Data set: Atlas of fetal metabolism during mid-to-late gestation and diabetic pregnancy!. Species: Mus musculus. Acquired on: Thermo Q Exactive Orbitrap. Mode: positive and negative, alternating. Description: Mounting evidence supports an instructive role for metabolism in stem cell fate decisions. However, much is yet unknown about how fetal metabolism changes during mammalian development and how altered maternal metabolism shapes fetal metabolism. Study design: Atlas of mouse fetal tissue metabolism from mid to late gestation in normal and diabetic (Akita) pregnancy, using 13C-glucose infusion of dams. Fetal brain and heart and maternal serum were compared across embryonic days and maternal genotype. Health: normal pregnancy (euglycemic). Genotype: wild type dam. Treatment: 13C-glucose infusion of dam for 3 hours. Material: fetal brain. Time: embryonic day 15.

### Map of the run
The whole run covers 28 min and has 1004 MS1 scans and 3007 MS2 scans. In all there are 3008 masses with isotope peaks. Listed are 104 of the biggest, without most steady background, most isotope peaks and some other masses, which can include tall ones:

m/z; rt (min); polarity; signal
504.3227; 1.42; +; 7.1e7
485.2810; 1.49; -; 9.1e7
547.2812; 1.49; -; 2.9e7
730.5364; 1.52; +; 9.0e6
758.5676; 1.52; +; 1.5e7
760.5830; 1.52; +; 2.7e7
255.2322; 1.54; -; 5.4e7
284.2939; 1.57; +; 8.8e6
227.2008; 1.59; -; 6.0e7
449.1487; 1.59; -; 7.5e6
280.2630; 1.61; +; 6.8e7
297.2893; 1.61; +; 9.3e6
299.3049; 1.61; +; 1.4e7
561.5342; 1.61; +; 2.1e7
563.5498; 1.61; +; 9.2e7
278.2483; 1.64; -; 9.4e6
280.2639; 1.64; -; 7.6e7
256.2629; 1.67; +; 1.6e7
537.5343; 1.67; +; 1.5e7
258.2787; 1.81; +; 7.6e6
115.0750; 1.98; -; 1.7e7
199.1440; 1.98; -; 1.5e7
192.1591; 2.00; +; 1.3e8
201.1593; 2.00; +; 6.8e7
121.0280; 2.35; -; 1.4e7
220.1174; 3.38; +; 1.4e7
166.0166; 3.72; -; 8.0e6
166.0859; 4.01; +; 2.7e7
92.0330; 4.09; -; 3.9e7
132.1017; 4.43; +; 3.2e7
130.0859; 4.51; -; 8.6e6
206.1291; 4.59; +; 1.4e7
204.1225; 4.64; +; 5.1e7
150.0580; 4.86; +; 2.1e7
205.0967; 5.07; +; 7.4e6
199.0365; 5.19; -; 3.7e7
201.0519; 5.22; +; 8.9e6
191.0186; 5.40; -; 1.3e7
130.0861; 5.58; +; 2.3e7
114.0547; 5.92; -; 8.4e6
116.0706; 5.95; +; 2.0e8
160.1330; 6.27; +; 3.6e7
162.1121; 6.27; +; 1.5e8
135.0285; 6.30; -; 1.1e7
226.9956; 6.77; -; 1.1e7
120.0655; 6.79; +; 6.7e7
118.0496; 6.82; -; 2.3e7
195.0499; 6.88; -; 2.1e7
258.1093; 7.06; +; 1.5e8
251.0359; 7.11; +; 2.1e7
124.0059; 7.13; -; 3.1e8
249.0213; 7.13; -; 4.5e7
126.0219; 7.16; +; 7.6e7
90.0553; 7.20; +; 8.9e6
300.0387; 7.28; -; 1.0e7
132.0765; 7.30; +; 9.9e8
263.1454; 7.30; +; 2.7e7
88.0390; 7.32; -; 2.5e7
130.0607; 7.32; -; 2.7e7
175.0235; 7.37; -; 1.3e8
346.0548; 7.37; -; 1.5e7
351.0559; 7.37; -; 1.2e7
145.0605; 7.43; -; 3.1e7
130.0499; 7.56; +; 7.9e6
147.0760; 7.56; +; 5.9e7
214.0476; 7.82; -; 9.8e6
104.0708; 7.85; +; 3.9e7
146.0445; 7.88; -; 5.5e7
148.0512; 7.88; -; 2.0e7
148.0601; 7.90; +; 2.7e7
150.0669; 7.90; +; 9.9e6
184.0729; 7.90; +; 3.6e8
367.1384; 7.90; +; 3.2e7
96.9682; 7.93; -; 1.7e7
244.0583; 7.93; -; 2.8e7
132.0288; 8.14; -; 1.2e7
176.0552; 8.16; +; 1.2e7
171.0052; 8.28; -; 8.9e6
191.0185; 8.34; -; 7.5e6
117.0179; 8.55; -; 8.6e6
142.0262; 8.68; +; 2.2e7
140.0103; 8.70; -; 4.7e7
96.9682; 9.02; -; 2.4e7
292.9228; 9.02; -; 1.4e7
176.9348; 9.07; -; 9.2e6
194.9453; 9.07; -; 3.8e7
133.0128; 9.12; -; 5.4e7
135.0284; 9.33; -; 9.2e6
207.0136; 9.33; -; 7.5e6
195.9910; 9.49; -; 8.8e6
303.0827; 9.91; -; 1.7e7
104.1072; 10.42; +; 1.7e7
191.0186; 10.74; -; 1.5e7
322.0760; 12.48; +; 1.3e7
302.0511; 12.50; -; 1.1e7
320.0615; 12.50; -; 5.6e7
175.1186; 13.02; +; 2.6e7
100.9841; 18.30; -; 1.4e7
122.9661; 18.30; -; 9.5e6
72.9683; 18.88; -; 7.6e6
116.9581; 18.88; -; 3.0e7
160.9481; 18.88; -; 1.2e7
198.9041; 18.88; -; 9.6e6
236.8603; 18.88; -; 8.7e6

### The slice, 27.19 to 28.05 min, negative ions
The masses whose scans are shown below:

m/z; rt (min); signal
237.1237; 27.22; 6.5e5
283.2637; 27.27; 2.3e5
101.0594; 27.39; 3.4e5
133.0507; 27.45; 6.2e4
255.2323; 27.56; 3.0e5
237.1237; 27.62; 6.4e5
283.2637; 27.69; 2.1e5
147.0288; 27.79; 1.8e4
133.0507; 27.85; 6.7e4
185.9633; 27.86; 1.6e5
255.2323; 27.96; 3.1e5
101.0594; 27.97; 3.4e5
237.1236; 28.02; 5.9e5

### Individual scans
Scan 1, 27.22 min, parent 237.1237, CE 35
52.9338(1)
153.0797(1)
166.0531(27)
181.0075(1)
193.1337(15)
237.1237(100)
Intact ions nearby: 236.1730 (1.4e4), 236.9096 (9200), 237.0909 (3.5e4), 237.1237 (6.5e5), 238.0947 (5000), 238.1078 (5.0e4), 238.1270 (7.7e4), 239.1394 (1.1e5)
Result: Tentative composition C12H17N2O3-. This scan alone may not settle the call.

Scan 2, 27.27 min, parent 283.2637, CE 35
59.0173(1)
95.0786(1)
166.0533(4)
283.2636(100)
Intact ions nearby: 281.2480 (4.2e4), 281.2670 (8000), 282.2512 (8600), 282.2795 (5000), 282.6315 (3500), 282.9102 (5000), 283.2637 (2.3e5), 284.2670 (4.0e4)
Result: Ion C18H35O2-, likely [M-H]- of C18H36O2; structure open.

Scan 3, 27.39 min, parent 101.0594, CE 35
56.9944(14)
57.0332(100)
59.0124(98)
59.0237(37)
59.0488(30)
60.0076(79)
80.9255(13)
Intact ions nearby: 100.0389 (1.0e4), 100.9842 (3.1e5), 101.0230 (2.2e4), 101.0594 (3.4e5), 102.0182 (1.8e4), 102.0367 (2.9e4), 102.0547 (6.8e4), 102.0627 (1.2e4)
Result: Mass differences fit C2H2O to 59.0488, C3H6 to 59.0124.

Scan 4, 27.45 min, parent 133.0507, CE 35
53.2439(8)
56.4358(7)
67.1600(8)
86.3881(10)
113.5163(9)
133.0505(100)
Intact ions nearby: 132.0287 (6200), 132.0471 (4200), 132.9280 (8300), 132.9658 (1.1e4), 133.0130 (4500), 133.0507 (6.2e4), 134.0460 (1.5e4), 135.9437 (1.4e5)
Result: The ion is C5H9O4-. This scan alone may not settle the call.

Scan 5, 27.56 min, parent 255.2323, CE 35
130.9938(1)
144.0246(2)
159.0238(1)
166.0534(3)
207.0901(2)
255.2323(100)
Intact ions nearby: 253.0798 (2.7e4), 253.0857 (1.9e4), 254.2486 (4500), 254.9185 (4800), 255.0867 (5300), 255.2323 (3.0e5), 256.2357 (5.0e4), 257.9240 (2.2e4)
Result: Tentative composition C16H31O2-.

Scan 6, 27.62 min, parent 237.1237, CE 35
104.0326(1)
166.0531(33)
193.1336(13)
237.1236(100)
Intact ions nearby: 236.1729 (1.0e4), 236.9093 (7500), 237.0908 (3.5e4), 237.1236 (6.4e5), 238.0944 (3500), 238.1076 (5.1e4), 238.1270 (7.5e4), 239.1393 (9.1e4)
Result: Tentative composition C12H17N2O3-.

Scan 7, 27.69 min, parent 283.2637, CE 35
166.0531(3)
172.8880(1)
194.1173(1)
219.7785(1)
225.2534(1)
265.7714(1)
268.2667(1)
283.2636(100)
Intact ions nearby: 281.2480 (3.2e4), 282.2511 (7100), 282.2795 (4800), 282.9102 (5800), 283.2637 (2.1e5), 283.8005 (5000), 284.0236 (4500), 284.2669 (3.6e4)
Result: Tentative composition C18H35O2-.

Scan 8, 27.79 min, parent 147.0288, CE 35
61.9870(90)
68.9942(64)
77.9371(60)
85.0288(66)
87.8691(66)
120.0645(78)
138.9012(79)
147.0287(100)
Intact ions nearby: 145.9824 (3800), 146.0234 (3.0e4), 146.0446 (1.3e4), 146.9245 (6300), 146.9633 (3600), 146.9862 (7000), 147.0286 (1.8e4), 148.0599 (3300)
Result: Tentative composition C5H7O5-. This scan alone may not settle the call. Some main peaks are unassigned, so the spectrum may be mixed. The spectrum may be mixed.

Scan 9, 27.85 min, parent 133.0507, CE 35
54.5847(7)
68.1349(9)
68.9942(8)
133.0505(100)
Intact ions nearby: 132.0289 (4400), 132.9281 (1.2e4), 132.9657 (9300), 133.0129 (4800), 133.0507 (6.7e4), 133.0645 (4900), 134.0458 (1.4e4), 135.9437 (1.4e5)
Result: Tentative composition C5H9O4-. This scan alone may not settle the call.

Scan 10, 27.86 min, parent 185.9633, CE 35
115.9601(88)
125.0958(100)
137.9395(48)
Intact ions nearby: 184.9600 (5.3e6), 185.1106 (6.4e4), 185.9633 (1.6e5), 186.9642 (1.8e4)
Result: Likely inorganic or metal-containing ion. This scan alone may not settle the call.

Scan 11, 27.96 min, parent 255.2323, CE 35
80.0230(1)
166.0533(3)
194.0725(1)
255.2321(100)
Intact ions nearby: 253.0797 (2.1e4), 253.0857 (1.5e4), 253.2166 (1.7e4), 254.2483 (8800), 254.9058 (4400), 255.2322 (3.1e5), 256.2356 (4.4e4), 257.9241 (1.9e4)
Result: Tentative composition C16H31O2-.

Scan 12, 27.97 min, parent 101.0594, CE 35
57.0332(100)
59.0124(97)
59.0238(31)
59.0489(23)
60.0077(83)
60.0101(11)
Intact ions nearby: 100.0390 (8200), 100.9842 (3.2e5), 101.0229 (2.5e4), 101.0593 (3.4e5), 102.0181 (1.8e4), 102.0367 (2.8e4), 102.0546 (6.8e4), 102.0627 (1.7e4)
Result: Mass differences fit C3H6 to 59.0124. The spectrum may be mixed.

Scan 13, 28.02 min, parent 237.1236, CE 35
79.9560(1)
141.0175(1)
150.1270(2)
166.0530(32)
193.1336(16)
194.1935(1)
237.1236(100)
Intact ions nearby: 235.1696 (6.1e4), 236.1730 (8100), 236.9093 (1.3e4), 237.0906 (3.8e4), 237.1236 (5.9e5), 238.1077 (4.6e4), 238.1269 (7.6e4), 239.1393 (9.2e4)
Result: Tentative composition C12H17N2O3-.

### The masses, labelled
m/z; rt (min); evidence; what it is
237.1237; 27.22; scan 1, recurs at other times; tentatively C12H17N2O3- (perhaps background, or a peak's tail)
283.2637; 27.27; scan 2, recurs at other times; probably C18H36O2 [M-H]- (perhaps background, or a peak's tail)
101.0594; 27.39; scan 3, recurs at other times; no label (perhaps background, or a peak's tail)
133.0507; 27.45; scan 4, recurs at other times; probably C5H9O4- (perhaps background, or a peak's tail)
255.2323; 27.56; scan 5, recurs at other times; tentatively C16H31O2- (perhaps background, or a peak's tail)
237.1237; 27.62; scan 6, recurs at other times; tentatively C12H17N2O3- (perhaps background, or a peak's tail)
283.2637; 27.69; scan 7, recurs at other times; tentatively C18H35O2- (perhaps background, or a peak's tail)
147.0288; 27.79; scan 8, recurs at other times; tentatively C5H7O5- (the spectrum may be mixed) (perhaps background, or a peak's tail)
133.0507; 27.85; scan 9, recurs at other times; tentatively C5H9O4- (perhaps background, or a peak's tail)
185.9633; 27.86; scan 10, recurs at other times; probably an inorganic or metal-containing ion (perhaps background, or a peak's tail)
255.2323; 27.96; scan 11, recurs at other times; tentatively C16H31O2- (perhaps background, or a peak's tail)
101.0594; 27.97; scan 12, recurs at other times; no label (perhaps background, or a peak's tail)
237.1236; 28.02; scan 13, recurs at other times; tentatively C12H17N2O3- (perhaps background, or a peak's tail)